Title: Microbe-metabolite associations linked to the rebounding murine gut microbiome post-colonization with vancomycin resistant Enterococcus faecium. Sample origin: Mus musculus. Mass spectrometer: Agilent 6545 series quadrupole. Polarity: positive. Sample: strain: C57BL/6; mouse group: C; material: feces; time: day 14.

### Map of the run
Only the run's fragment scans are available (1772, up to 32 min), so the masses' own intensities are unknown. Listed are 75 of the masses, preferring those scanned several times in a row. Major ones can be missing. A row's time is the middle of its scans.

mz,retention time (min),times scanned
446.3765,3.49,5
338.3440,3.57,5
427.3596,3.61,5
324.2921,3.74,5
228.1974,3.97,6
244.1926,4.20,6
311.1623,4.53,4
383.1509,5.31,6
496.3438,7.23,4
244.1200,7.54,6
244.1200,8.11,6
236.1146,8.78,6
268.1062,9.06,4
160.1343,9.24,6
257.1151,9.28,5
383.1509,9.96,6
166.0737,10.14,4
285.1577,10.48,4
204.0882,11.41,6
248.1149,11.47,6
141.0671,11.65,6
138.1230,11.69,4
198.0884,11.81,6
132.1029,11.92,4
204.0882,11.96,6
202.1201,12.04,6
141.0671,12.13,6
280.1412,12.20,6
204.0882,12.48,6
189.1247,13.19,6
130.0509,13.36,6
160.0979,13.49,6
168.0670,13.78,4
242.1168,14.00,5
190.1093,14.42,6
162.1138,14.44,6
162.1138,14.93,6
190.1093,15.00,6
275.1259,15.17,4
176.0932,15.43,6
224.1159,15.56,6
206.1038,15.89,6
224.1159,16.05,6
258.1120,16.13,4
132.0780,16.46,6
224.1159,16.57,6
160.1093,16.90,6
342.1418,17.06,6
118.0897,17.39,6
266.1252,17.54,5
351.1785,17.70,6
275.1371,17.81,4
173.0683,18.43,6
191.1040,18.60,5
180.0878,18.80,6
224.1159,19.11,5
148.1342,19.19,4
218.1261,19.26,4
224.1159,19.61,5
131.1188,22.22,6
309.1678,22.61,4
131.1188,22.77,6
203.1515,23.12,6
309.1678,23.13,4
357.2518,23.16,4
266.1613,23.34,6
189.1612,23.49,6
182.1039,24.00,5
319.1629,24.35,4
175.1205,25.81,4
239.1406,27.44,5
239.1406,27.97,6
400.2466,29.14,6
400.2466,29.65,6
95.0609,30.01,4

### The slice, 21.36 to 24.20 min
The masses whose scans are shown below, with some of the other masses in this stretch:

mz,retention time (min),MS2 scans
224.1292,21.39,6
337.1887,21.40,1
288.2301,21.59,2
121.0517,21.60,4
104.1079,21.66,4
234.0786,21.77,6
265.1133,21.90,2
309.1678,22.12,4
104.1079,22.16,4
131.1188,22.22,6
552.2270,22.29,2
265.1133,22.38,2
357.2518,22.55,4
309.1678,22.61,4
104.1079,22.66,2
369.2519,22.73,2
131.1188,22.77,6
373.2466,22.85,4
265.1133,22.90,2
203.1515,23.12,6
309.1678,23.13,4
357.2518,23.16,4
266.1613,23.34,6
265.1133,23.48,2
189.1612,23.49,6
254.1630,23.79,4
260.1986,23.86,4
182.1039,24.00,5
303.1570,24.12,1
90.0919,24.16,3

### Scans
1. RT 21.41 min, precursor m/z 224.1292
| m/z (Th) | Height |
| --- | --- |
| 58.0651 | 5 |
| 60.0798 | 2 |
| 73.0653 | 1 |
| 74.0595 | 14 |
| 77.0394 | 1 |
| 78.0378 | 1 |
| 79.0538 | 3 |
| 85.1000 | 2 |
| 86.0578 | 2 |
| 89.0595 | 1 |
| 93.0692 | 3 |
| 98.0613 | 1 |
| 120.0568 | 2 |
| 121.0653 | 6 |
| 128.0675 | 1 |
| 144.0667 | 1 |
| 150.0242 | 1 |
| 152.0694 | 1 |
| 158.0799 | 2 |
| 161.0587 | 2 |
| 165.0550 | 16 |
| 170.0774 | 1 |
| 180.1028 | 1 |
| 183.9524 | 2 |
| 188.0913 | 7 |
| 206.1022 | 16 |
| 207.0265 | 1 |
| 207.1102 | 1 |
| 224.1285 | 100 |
Ion formula C12H18NO3+; adduct and structure open. A better scan would help confirm this.
Fragment ions:
58.0651: C3H8N+
60.0798: C3H10N+
73.0653: C4H9O+
74.0595: C3H8NO+
77.0394: C6H5+
79.0538: C6H7+
93.0692: C7H9+
120.0568: C8H8O+•
121.0653: C8H9O+
161.0587: C10H9O2+
165.0550: C9H9O3+ (loss of C3H9N)
224.1285: precursor

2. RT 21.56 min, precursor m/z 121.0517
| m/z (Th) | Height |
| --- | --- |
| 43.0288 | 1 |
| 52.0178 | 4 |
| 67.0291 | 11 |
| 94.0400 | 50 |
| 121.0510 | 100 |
Likely Purine, c1ncc2nc[nH]c2n1 (C5H4N4, [M+H]+).
Fragment ions:
52.0178: C3H2N+ (loss of C2H3N3)
67.0291: C3H3N2+ (loss of C2H2N2)
94.0400: C4H4N3+ (loss of HCN)
121.0510: precursor
Possible structures for C5H4N4 [M+H]+ (probability):
Purine, c1ncc2nc[nH]c2n1: 86%
something else: 14%

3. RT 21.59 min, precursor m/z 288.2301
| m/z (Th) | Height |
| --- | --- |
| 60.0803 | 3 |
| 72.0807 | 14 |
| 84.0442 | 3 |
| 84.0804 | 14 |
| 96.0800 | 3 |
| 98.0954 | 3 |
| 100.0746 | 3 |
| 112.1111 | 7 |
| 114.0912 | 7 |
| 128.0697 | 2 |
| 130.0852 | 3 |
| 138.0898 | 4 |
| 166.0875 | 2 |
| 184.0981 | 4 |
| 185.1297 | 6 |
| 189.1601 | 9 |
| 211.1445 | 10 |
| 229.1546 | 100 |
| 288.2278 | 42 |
Ion formula C14H30N3O3+; adduct and structure open.
Fragment ions:
72.0807: C4H10N+
84.0804: C5H10N+
112.1111: C7H14N+
114.0912: C6H12NO+
189.1601: C9H21N2O2+ (loss of C5H9NO)
211.1445: C11H19N2O2+
229.1546: C11H21N2O3+ (loss of C3H9N)
288.2278: precursor

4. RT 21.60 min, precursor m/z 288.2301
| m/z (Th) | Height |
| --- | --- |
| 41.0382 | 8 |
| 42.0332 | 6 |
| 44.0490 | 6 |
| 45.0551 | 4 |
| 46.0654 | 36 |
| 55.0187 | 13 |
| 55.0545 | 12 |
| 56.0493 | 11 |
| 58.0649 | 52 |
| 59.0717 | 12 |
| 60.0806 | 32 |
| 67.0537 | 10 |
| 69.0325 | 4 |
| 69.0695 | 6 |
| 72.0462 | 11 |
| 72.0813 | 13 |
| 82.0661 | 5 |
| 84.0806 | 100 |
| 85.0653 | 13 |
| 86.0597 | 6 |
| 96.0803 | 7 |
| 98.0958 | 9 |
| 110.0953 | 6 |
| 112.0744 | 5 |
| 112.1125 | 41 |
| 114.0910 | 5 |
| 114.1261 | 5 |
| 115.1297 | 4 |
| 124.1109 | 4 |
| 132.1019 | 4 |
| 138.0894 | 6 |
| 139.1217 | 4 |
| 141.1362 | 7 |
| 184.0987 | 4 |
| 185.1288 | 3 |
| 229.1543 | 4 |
Tentative composition C14H30N3O3+.
Fragment ions:
41.0382: C3H5+
42.0332: C2H4N+
44.0490: C2H6N+
46.0654: C2H8N+
55.0187: C3H3O+
55.0545: C4H7+
56.0493: C3H6N+
58.0649: C3H8N+
60.0806: C3H10N+
67.0537: C5H7+
69.0695: C5H9+
72.0813: C4H10N+
84.0806: C5H10N+
85.0653: C5H9O+
86.0597: C4H8NO+
96.0803: C6H10N+
98.0958: C6H12N+
110.0953: C7H12N+
112.1125: C7H14N+
114.0910: C6H12NO+
229.1543: C11H21N2O3+ (loss of C3H9N)

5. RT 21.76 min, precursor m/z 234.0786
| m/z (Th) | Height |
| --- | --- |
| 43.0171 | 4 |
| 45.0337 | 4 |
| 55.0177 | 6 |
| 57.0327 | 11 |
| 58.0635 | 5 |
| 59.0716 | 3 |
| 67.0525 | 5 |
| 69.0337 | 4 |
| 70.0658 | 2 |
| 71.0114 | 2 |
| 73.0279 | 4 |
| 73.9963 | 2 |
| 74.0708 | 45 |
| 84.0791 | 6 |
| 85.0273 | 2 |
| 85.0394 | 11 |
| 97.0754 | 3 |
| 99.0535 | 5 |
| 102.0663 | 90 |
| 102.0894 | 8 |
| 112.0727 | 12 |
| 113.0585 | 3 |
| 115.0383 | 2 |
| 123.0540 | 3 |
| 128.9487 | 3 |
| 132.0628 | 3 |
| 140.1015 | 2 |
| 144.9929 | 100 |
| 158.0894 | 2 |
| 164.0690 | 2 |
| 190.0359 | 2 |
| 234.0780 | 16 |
[M+Na]+ of C7H17NO4S; best candidate, uncertain: C[N+](C)(CCO)CCCS(=O)(=O)[O-].

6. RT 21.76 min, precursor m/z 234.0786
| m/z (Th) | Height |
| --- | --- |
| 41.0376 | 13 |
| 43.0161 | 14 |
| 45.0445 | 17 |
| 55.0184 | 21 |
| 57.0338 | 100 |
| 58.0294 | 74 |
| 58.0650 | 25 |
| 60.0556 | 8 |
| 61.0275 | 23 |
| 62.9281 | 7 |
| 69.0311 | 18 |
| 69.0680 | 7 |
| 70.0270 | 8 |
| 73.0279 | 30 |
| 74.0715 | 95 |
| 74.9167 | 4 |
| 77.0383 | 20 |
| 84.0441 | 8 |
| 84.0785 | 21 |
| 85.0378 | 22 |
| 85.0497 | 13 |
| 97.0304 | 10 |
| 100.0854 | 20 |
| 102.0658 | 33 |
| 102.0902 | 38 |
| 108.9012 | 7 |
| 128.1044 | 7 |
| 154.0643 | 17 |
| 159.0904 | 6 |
[M+Na]+ of C7H17NO4S; best candidate, uncertain: C[N+](C)(CCO)CCCS(=O)(=O)[O-]. Class: Organic sulfonic acids and derivatives. A better scan would help confirm this.
Fragment ions:
41.0376: C3H5+
55.0184: C3H3O+
57.0338: C3H5O+
58.0294: C2H4NO+
58.0650: C3H8N+
61.0275: C2H5O2+
69.0311: C2H6NaO+
70.0270: CH5NNaO+
73.0279: C3H5O2+
77.0383: C6H5+
84.0441: C4H6NO+
102.0902: C5H12NO+
Possible structures for C7H17NO4S [M+Na]+ (probability):
C[N+](C)(CCO)CCCS(=O)(=O)[O-]: 62%
something else: 38%

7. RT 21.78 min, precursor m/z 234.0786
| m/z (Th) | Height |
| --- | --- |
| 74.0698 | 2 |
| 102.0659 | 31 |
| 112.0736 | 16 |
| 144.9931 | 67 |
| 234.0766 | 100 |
[M+Na]+ of C7H17NO4S; best candidate, uncertain: C[N+](C)(CCO)CCCS(=O)(=O)[O-].
Fragment ions:
112.0736: C4H11NNaO+
144.9931: C3H6NaO3S+ (loss of C4H11NO)
234.0766: precursor
Possible structures for C7H17NO4S [M+Na]+ (probability):
C[N+](C)(CCO)CCCS(=O)(=O)[O-]: 68%
something else: 32%

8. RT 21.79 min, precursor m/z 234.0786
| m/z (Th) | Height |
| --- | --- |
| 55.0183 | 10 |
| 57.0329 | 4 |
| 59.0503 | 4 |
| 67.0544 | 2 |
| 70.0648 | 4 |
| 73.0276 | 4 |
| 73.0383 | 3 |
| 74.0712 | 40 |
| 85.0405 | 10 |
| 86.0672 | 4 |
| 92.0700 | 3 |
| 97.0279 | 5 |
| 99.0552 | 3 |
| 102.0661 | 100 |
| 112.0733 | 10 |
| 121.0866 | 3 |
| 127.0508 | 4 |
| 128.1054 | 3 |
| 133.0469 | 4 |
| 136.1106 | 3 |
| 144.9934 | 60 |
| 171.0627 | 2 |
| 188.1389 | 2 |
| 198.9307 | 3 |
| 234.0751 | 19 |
Tentative composition C7H17NNaO4S+.

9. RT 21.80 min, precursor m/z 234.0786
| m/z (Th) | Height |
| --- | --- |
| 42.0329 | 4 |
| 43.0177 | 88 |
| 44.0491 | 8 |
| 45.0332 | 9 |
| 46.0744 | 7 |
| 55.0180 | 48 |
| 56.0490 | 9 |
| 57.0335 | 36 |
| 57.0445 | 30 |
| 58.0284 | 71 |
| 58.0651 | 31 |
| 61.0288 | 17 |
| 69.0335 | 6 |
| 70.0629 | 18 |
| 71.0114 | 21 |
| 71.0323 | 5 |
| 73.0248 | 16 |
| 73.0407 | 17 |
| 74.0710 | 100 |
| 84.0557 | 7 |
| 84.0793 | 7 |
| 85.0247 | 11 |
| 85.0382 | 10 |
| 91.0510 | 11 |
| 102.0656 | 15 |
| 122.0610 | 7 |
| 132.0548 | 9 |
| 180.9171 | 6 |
Tentative composition C7H17NNaO4S+. A better scan would help confirm this.
Fragment ions:
42.0329: C2H4N+
43.0177: C2H3O+
44.0491: C2H6N+
45.0332: C2H5O+
55.0180: C3H3O+
56.0490: C3H6N+
57.0335: C3H5O+
58.0284: C2H4NO+
58.0651: C3H8N+
61.0288: C2H5O2+
69.0335: C4H5O+

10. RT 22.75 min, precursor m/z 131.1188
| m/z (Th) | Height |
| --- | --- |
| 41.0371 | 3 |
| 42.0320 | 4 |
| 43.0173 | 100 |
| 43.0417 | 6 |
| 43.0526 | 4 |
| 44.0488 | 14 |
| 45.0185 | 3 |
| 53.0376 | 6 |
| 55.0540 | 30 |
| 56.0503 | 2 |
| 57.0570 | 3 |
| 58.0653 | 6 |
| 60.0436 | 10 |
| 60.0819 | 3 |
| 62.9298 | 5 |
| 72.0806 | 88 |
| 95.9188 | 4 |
Putatively N-acetylputrescine (C6H14N2O, [M+H]+): CC(O)=NCCCCN.
Fragment ions:
43.0173: C2H3O+ (loss of C4H12N2)
44.0488: C2H6N+ (loss of C4H9NO)
53.0376: C4H5+
55.0540: C4H7+ (loss of C2H8N2O)
60.0436: C2H6NO+ (loss of C4H9N)
72.0806: C4H10N+ (*CCCCN)

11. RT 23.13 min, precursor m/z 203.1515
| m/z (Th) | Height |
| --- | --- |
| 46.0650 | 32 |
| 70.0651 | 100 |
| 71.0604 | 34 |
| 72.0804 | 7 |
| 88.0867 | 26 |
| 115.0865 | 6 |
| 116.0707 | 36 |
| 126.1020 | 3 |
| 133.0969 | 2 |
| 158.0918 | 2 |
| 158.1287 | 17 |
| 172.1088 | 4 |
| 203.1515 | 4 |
C8H19N4O2+; most likely C8H18N4O2 as [M+H]+. No structure assigned.
Fragment ions:
46.0650: C2H8N+
70.0651: C4H8N+
71.0604: C3H7N2+
72.0804: C4H10N+
88.0867: C3H10N3+
115.0865: C5H11N2O+ (loss of C3H8N2O)
116.0707: C5H10NO2+ (loss of C3H9N3)
158.1287: C7H16N3O+ (loss of CH3NO)
203.1515: precursor

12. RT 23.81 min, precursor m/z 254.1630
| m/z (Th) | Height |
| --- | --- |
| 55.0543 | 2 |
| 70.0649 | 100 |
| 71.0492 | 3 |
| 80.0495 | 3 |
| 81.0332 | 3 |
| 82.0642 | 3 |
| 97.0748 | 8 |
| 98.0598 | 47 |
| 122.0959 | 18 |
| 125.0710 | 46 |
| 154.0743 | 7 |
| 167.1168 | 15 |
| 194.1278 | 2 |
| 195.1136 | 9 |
[M+H]+ of C11H19N5O2; a weak lead is Verpacamide A, NC(N)=NCCCC1NC(=O)C2CCCN2C1=O or something close to it.
Fragment ions:
70.0649: C4H8N+
98.0598: C5H8NO+
122.0959: C8H12N+
125.0710: C6H9N2O+

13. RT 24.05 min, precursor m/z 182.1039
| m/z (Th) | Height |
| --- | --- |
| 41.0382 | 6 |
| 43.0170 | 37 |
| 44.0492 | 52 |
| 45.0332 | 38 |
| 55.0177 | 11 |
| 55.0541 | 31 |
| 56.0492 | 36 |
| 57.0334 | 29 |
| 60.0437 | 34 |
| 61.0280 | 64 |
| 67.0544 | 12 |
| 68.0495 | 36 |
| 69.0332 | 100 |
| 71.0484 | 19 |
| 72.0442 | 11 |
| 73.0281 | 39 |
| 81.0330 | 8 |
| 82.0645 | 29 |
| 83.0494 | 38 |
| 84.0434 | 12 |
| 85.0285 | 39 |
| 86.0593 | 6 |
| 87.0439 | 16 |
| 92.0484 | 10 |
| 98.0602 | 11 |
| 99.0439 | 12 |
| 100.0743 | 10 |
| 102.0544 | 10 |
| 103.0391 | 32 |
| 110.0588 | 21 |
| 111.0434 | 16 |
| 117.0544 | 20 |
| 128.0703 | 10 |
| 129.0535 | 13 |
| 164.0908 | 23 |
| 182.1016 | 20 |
Ion formula C6H16NO5+; adduct and structure open.
Fragment ions:
41.0382: C3H5+
43.0170: C2H3O+
44.0492: C2H6N+
45.0332: C2H5O+
55.0177: C3H3O+
55.0541: C4H7+
56.0492: C3H6N+
57.0334: C3H5O+
60.0437: C2H6NO+
61.0280: C2H5O2+
67.0544: C5H7+
68.0495: C4H6N+
69.0332: C4H5O+
71.0484: C4H7O+
72.0442: C3H6NO+
73.0281: C3H5O2+
81.0330: C5H5O+
82.0645: C5H8N+
83.0494: C5H7O+
84.0434: C4H6NO+
85.0285: C4H5O2+
86.0593: C4H8NO+
87.0439: C4H7O2+
98.0602: C5H8NO+
99.0439: C5H7O2+
102.0544: C4H8NO2+
103.0391: C4H7O3+
111.0434: C6H7O2+
117.0544: C5H9O3+
128.0703: C6H10NO2+ (loss of 3 H2O)
164.0908: C6H14NO4+ (loss of H2O)
182.1016: precursor

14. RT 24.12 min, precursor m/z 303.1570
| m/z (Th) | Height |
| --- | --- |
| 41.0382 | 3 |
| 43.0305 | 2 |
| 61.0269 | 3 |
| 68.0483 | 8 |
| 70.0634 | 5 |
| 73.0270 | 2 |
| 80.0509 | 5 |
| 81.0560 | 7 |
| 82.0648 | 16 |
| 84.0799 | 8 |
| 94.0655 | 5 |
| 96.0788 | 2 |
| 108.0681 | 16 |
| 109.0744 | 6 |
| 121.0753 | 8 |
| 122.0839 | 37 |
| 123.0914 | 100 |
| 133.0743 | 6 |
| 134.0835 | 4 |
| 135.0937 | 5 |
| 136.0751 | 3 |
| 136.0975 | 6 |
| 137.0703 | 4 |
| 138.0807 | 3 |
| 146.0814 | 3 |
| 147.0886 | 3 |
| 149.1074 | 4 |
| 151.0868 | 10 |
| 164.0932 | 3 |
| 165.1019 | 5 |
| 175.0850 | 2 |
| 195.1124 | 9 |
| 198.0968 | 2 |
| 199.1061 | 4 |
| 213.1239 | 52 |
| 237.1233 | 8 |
Tentative composition C13H23N2O6+.
Fragment ions:
82.0648: C5H8N+
84.0799: C5H10N+
94.0655: C6H8N+
108.0681: C6H8N2+•
121.0753: C7H9N2+
122.0839: C7H10N2+•
123.0914: C7H11N2+
136.0975: C5H14NO3+
151.0868: C8H11N2O+
165.1019: C9H13N2O+
195.1124: C10H15N2O2+
213.1239: C10H17N2O3+ (loss of C3H6O3)
237.1233: C12H17N2O3+
Possible structures for C13H22N2O6 [M+H]+ (probability):
CC(c1cnc(CC(O)C(O)CO)cn1)C(O)C(O)CO: 21%
CC(C(O)CO)C(O)c1cnc(CC(O)C(O)CO)cn1: 7%
CC(Cc1cnc(C(O)C(O)C(O)CO)cn1)C(O)CO: 6%
something else: 66%

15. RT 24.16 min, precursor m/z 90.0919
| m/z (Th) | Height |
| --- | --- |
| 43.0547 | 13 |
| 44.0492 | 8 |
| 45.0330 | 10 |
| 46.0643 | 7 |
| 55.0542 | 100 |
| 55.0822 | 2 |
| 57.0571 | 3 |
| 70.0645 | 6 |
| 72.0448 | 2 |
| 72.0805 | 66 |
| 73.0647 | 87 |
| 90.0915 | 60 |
[M+H]+ of C4H11NO; best candidate, uncertain: Dimethylethanolamine, CN(C)CCO.
Fragment ions:
43.0547: C3H7+ (loss of CH5NO)
44.0492: C2H6N+ (loss of C2H6O)
45.0330: C2H5O+ (loss of C2H7N)
46.0643: C2H8N+ (loss of C2H4O)
55.0542: C4H7+ (loss of H2O + NH3)
72.0805: C4H10N+ (loss of H2O)
73.0647: C4H9O+ (loss of NH3)
90.0915: precursor
Possible structures for C4H11NO [M+H]+ (probability):
Dimethylethanolamine, CN(C)CCO: 54%
3-aminobutan-2-ol, CC(N)C(C)O: 15%
something else: 31%

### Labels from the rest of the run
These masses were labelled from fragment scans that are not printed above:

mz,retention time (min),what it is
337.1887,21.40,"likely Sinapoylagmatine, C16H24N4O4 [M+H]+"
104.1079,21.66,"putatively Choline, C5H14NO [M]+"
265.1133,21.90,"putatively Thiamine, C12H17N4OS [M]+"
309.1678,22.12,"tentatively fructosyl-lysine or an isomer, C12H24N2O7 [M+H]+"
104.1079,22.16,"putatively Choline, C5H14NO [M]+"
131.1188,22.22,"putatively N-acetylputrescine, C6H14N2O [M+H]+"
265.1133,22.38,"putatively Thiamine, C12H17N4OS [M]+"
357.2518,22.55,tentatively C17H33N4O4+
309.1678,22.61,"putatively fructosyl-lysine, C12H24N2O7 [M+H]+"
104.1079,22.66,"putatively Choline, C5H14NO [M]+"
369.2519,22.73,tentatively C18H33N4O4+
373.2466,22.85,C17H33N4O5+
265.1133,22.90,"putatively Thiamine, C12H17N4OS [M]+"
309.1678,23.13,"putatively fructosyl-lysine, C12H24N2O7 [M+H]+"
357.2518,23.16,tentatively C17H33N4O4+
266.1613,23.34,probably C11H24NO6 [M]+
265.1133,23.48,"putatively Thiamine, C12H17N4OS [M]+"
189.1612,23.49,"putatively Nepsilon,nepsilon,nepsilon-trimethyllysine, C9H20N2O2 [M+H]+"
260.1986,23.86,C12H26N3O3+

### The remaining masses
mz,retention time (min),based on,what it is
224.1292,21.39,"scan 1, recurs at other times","probably C12H18NO3+ (perhaps background, or a peak's tail)"
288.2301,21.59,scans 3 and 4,C14H30N3O3+
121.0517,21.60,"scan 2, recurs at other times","likely Purine, C5H4N4 [M+H]+ (perhaps background, or a peak's tail)"
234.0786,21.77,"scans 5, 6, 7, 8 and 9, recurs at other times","tentatively C[N+](C)(CCO)CCCS(=O)(=O)[O-], C7H17NO4S [M+Na]+, usually a lab contaminant (perhaps background, or a peak's tail)"
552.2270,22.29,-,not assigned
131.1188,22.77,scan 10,"putatively N-acetylputrescine, C6H14N2O [M+H]+"
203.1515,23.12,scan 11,probably C8H18N4O2 [M+H]+
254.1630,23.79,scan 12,"tentatively Verpacamide A or an isomer, C11H19N5O2 [M+H]+"
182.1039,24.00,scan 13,C6H16NO5+
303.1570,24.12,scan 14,tentatively C13H23N2O6+
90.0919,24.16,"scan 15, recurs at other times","tentatively Dimethylethanolamine, C4H11NO [M+H]+ (perhaps background, or a peak's tail)"